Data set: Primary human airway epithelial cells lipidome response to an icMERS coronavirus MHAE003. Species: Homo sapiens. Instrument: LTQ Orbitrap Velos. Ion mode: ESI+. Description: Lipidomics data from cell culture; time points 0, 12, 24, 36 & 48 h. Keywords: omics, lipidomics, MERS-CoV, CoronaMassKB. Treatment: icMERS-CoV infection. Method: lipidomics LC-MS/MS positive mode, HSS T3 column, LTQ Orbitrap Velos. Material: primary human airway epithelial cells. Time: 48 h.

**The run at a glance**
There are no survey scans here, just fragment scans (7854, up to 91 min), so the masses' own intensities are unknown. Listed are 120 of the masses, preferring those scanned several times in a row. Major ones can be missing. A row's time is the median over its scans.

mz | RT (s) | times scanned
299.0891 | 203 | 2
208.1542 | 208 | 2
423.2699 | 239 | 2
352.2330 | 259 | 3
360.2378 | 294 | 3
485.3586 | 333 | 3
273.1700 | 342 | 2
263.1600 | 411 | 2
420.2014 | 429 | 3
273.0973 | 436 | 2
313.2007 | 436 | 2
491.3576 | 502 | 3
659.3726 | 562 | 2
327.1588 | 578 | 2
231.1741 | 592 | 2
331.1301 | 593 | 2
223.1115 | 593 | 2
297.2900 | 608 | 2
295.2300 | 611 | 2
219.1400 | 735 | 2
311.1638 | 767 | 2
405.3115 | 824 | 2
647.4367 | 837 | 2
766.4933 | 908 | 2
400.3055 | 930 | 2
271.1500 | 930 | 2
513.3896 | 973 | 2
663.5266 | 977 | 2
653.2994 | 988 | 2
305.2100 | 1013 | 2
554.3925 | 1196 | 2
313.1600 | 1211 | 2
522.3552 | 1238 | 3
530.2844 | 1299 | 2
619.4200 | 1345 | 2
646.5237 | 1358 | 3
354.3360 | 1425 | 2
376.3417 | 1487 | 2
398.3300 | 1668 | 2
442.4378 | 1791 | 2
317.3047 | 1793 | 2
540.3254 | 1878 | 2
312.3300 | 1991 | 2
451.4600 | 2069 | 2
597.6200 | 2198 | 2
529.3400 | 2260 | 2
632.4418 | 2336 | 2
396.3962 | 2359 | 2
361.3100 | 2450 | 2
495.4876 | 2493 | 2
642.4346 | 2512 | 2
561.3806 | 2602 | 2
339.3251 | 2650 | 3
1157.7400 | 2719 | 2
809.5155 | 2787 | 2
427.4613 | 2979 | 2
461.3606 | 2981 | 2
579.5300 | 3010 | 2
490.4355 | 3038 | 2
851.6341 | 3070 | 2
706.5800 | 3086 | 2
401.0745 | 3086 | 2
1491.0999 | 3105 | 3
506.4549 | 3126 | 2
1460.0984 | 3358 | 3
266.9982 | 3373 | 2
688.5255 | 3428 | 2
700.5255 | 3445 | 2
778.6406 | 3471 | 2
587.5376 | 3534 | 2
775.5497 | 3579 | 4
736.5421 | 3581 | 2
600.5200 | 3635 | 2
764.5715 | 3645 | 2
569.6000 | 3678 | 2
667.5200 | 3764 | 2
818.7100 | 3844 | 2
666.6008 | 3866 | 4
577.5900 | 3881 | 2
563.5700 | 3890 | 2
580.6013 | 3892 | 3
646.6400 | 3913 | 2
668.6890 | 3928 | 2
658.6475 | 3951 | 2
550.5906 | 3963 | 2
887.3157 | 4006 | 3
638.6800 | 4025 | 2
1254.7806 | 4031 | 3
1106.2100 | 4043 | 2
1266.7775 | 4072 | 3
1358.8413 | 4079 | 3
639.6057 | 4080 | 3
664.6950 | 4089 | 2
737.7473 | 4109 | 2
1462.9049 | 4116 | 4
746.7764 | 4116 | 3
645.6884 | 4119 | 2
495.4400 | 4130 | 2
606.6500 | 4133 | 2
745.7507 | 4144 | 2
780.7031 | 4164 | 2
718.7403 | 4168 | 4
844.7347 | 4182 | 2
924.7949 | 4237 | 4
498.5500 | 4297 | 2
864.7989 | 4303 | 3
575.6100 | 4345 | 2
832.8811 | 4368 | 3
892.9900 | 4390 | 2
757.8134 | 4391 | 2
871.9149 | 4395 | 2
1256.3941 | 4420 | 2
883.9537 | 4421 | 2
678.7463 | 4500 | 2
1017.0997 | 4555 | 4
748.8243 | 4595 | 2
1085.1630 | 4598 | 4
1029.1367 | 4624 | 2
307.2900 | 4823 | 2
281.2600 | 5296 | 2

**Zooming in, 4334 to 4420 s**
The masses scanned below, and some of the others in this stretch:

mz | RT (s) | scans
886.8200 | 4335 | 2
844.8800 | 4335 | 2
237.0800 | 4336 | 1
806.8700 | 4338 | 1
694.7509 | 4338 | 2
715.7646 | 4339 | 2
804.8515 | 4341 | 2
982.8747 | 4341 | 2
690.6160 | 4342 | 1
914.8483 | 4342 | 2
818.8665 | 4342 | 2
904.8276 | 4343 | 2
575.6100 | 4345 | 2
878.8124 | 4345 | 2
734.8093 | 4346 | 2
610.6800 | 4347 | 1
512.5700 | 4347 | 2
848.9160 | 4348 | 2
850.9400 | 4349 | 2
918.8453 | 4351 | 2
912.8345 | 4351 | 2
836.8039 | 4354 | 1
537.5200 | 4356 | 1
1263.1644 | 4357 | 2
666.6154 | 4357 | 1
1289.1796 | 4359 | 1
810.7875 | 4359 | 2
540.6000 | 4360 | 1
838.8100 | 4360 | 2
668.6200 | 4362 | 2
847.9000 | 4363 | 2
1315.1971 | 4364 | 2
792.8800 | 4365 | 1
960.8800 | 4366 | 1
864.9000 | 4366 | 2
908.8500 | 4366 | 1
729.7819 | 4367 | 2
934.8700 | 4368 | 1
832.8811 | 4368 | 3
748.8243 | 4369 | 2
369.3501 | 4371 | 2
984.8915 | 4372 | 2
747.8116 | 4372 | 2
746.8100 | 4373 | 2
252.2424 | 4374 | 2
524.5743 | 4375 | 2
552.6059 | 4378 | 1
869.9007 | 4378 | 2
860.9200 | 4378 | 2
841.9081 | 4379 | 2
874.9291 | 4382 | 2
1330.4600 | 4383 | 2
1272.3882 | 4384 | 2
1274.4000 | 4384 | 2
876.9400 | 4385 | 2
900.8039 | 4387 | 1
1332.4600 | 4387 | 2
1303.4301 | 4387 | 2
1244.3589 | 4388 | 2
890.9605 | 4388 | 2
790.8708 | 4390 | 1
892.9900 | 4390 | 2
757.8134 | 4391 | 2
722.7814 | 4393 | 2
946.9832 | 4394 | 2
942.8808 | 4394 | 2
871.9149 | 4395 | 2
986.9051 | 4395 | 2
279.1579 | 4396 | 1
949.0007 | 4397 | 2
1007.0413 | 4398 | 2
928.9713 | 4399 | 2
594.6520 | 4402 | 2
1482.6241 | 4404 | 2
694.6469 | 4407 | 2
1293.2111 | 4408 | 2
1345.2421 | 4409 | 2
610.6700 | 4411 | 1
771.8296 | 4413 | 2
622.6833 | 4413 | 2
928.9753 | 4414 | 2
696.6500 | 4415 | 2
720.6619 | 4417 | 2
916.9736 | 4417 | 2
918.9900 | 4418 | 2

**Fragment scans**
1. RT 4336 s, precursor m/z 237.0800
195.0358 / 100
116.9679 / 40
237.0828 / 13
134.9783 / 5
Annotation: Reads as inorganic or metal-containing ion. (p = 0.93)

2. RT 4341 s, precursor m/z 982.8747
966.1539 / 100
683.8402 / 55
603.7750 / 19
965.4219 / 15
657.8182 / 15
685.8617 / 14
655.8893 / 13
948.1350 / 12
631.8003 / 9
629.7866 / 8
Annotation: Tentative composition C63H116NO6+. Much of the strong signal is not assigned to this ion.

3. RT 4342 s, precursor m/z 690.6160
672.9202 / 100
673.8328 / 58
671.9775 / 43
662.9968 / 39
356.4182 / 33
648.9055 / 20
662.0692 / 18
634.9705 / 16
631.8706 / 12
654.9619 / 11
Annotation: Tentative composition C47H80NO2+.

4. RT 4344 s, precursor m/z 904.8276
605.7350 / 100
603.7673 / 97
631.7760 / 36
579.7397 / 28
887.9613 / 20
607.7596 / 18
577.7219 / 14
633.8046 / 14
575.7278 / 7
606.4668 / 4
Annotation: Tentative composition C57H110NO6+. A better scan would help confirm this.

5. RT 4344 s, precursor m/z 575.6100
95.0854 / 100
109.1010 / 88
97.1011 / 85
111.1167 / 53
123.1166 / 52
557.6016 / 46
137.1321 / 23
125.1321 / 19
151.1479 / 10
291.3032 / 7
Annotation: Likely formula C40H78O ([M+H]+, ion C40H79O+). (p = 0.86).
Structure candidates for C40H78O [M+H]+, most likely first:
- C=C(CCCC(C)CCCC(C)CCCC(C)C)C(CO)CC=C(C)CCCC(C)CCCC(C)CCCC(C)C, p=0.04
- CC(=CCC(O)C=C(C)CCCC(C)CCCC(C)CCCC(C)C)CCCC(C)CCCC(C)CCCC(C)C, p=0.04
- CCCCCCCCC=CCCCCCCCCCCCCCCCCCCCCCCCCCCCCC(C)=O (in silico), p=0.03
- not listed, p=0.89
Annotated peaks:
- m/z 95.0854 C7H11+
- m/z 97.1011 C7H13+
- m/z 109.1010 C8H13+
- m/z 111.1167 C8H15+
- m/z 123.1166 C9H15+
- m/z 125.1321 C9H17+
- m/z 137.1321 C10H17+
- m/z 151.1479 C11H19+
- m/z 291.3032 C21H39+
- m/z 557.6016 C40H77+ (H2O lost)

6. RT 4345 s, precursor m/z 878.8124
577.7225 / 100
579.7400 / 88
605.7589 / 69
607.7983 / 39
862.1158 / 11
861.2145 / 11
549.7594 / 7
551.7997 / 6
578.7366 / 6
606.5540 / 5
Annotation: Ion formula C55H108NO6+; adduct and structure open. A better scan would help confirm this.

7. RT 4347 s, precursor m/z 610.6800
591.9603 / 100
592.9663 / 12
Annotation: Reads as inorganic or metal-containing ion. A better scan would help confirm this. (p = 0.78)

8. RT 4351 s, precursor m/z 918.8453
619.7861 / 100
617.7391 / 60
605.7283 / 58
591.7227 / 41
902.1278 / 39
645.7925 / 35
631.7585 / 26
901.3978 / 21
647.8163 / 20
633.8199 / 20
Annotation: Tentative composition C58H112NO6+.

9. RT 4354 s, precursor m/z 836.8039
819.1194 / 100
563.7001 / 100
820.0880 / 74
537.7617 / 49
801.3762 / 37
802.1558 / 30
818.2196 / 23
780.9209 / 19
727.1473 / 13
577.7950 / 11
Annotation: Tentative composition C53H106NO5+. A better scan would help confirm this.

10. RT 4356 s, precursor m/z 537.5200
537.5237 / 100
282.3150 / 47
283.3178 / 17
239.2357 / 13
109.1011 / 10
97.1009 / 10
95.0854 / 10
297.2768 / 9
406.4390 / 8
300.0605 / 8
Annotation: Low-mass fragments fit 109.1011 C8H13+, 97.1009 C7H13+, 95.0854 C7H11+.

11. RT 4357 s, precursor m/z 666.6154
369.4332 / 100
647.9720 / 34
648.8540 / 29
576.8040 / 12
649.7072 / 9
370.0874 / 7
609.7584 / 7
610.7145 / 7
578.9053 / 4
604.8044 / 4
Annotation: Tentative composition C45H80NO2+. This ion alone may not settle the call.

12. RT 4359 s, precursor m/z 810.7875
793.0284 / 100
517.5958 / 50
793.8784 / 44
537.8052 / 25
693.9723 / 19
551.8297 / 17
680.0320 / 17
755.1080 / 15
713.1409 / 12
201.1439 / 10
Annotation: Tentative composition C51H104NO5+. A better scan would help confirm this.

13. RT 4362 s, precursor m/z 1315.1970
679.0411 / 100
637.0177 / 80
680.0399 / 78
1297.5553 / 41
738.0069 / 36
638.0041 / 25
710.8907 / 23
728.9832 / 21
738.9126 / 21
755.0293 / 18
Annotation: Tentative composition C90H156NO4+. This ion alone may not settle the call. Much of the strong signal is not assigned to this ion.

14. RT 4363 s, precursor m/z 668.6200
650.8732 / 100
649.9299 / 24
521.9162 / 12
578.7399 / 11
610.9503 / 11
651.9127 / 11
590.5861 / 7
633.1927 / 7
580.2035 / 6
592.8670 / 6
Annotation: Tentative composition C41H82NO5+. A better scan would help confirm this.

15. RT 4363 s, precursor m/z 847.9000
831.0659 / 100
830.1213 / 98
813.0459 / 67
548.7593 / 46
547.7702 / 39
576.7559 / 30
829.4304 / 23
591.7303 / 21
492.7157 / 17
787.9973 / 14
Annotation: Tentative composition C57H116NO2+. What was isolated is the M+1 isotope of that ion.

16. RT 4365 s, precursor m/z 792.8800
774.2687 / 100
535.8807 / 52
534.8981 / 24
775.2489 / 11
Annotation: Tentative composition C54H112NO+. What was isolated is the M+2 isotope of that ion.

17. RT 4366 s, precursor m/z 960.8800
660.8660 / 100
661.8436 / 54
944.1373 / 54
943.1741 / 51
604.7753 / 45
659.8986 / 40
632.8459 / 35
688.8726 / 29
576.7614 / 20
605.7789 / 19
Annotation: Tentative composition C61H116NO6+. What was isolated is the M+2 isotope of that ion.

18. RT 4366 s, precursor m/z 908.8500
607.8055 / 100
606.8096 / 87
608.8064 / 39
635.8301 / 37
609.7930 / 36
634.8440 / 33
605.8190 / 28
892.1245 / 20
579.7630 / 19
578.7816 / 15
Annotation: Tentative composition C57H112NO6+. What was isolated is the M+2 isotope of that ion.

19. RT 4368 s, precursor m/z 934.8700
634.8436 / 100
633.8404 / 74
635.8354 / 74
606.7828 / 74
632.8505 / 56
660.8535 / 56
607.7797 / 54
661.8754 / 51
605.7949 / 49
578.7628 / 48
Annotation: Tentative composition C59H114NO6+. What was isolated is the M+2 isotope of that ion.

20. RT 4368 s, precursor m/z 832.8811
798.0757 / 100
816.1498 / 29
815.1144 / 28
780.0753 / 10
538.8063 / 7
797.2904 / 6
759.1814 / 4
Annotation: Tentative composition C56H114NO2+. A better scan would help confirm this. Much of the strong signal is not assigned to this ion.

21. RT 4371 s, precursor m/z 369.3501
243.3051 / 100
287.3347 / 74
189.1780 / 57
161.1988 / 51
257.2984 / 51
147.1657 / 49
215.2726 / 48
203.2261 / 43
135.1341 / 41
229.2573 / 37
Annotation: Ion formula C27H45+; adduct and structure open. A better scan would help confirm this. Much of the strong signal is not assigned to this ion.

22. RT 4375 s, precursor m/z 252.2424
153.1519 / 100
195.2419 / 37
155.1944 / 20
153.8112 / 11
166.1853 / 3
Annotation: Likely formula C15H29N3 ([M+H]+, ion C15H30N3+). A better scan would help confirm this. (p = 0.91)

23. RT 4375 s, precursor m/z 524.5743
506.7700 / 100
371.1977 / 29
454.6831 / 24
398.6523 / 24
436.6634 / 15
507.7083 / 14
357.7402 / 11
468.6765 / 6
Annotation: Ion formula C35H74NO+; adduct and structure open. A better scan would help confirm this.

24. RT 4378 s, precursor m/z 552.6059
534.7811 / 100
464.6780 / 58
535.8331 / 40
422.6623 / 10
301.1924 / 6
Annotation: Tentative composition C37H78NO+.

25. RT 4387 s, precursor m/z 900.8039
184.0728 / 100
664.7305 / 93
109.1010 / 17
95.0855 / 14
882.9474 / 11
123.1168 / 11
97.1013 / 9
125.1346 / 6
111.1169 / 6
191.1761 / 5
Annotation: Low-mass fragments fit 123.1168 C9H15+, 111.1169 C8H15+, 109.1010 C8H13+, 97.1013 C7H13+, 95.0855 C7H11+.

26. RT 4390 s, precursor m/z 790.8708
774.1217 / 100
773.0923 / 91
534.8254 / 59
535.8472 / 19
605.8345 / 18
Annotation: Tentative composition C54H112NO+. A better scan would help confirm this.

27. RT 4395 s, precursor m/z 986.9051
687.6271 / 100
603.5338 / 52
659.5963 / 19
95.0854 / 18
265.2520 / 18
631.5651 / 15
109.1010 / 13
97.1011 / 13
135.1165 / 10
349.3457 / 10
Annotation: Level 3: TG 60:3 | C63H116O6 | [M+NH4]+.
Annotated peaks:
- m/z 95.0854 C7H11+
- m/z 97.1011 C7H13+
- m/z 109.1010 C8H13+
- m/z 135.1165 C10H15+
- m/z 265.2520 C18H33O+
- m/z 349.3457 C24H45O+
- m/z 603.5338 C39H71O4+
- m/z 631.5651 C41H75O4+
- m/z 659.5963 C43H79O4+
- m/z 687.6271 C45H83O4+

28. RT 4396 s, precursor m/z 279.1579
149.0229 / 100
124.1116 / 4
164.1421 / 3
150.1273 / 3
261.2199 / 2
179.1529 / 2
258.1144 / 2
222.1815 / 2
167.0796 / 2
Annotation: Likely formula C16H22O4 ([M+H]+, ion C16H23O4+). (p = 0.86). Class: Benzene and substituted derivatives.
Structure candidates for C16H22O4 [M+H]+, most likely first:
- Diisobutyl phthalate, CC(C)COC(=O)c1ccccc1C(=O)OCC(C)C, p=0.13
- Octyl hydrogen phthalate, CCCCCCCCOC(=O)c1ccccc1C(=O)O, p=0.06
- Dibutyl phthalate, CCCCOC(=O)c1ccccc1C(=O)OCCCC, p=0.06
- not listed, p=0.75
Annotated peaks:
- m/z 149.0229 C8H5O3+

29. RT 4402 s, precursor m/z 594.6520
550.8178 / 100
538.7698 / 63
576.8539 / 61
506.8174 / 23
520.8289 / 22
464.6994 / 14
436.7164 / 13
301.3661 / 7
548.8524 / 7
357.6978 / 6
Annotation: Ion formula C40H84NO+; adduct and structure open. A better scan would help confirm this.

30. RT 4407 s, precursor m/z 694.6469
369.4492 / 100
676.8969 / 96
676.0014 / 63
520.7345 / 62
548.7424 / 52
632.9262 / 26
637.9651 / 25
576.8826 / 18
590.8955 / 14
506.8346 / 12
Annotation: Tentative composition C47H84NO2+. This ion alone may not settle the call.

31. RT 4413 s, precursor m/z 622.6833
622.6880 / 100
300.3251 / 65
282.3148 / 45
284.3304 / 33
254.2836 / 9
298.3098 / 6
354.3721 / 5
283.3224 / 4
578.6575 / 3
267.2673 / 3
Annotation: Tentative composition C42H88NO+. (p = 0.57).
Annotated peaks:
- m/z 254.2836 C17H36N+
- m/z 267.2673 C18H35O+
- m/z 282.3148 C19H40N+
- m/z 284.3304 C19H42N+
- m/z 298.3098 C19H40NO+
- m/z 300.3251 C19H42NO+
- m/z 354.3721 C23H48NO+
- m/z 578.6575 C40H84N+ (C2H4O lost)
- m/z 622.6880 C42H88NO+ (precursor)

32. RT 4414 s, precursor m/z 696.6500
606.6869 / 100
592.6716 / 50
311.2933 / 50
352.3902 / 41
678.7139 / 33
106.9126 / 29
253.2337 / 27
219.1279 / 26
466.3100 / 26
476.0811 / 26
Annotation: Tentative composition C43H86NO5+.

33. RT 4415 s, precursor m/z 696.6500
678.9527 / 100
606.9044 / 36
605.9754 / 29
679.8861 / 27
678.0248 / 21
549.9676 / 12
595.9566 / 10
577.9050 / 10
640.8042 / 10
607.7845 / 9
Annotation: Tentative composition C43H86NO5+. A better scan would help confirm this.

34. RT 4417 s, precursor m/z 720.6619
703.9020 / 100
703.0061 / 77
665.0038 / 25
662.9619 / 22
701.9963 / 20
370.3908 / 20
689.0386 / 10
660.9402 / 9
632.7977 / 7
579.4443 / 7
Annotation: Tentative composition C49H86NO2+. A better scan would help confirm this.

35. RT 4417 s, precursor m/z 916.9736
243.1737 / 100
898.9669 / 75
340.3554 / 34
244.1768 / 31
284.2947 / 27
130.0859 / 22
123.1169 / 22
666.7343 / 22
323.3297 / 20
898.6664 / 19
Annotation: Tentative composition C62H126NO2+. (p = 0.51).
Annotated peaks:
- m/z 123.1169 C9H15+
- m/z 284.2947 C18H38NO+
- m/z 323.3297 C22H43O+
- m/z 340.3554 C22H46NO+
- m/z 898.9669 C62H124NO+ (H2O lost)

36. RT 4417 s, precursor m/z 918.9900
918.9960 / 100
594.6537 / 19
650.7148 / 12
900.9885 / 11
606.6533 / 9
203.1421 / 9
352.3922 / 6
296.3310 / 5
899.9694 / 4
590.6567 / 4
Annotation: Unassigned.

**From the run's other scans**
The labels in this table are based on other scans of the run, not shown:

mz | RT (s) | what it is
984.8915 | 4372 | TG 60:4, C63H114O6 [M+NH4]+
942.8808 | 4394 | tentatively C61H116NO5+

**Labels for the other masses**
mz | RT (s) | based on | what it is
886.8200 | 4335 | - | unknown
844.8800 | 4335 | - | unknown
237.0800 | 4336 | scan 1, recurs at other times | probably an inorganic or metal-containing ion (perhaps background, or a peak's tail)
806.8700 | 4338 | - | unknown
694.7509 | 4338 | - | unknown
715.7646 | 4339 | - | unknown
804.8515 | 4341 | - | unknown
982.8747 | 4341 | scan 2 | tentatively C63H116NO6+ (the spectrum may be mixed)
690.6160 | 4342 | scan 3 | tentatively C47H80NO2+
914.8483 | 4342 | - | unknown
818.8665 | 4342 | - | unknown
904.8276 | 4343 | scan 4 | tentatively C57H110NO6+
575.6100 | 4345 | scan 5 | probably C40H78O [M+H]+
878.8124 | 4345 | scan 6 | probably C55H108NO6+
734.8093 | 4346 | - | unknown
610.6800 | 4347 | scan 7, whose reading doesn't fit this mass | unknown
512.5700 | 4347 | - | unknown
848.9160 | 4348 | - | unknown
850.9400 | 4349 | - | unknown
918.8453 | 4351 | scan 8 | tentatively C58H112NO6+
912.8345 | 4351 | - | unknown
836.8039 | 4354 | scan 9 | tentatively C53H106NO5+
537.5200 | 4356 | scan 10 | unknown
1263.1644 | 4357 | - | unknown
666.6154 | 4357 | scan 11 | tentatively C45H80NO2+
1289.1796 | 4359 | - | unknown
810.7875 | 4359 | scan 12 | tentatively C51H104NO5+
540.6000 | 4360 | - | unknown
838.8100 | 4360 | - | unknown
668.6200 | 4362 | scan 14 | tentatively C41H82NO5+
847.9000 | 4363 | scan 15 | perhaps an isotope peak of C57H116NO2+
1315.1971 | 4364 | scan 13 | tentatively C90H156NO4+ (the spectrum may be mixed)
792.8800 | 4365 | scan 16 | perhaps an isotope peak of C54H112NO+
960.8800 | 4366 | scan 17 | perhaps an isotope peak of C61H116NO6+
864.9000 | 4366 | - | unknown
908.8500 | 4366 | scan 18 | perhaps an isotope peak of C57H112NO6+
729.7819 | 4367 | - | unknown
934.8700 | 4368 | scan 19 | perhaps an isotope peak of C59H114NO6+
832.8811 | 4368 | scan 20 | tentatively C56H114NO2+ (the spectrum may be mixed)
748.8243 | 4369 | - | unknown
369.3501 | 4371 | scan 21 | probably C27H45+ (the spectrum may be mixed)
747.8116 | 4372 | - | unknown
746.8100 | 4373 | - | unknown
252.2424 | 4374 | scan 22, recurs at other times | probably C15H29N3 [M+H]+ (perhaps background, or a peak's tail)
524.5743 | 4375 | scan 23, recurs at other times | probably C35H74NO+ (perhaps background, or a peak's tail)
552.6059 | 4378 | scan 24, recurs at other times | tentatively C37H78NO+ (perhaps background, or a peak's tail)
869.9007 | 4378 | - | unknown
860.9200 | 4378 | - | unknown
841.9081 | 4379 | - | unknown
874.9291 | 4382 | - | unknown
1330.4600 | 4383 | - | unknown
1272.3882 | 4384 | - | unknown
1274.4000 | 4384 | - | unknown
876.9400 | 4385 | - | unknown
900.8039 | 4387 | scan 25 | unknown
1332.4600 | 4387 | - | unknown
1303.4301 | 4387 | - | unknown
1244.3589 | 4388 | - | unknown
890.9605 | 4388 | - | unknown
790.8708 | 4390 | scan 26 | tentatively C54H112NO+
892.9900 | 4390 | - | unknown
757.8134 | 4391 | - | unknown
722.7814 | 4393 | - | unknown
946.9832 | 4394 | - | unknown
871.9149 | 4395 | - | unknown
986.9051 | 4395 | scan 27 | TG 60:3, C63H116O6 [M+NH4]+
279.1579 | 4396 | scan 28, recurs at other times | probably C16H22O4 [M+H]+ (perhaps background, or a peak's tail)
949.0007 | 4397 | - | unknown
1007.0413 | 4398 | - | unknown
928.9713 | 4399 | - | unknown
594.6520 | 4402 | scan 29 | probably C40H84NO+
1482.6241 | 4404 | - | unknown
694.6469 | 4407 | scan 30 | tentatively C47H84NO2+
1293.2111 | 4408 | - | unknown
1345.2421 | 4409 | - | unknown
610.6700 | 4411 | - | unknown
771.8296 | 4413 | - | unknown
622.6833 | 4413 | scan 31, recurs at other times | tentatively C42H88NO+ (perhaps background, or a peak's tail)
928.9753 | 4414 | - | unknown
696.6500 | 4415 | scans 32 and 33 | tentatively C43H86NO5+
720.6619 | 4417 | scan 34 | tentatively C49H86NO2+
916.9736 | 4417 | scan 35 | tentatively C62H126NO2+
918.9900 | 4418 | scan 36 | unknown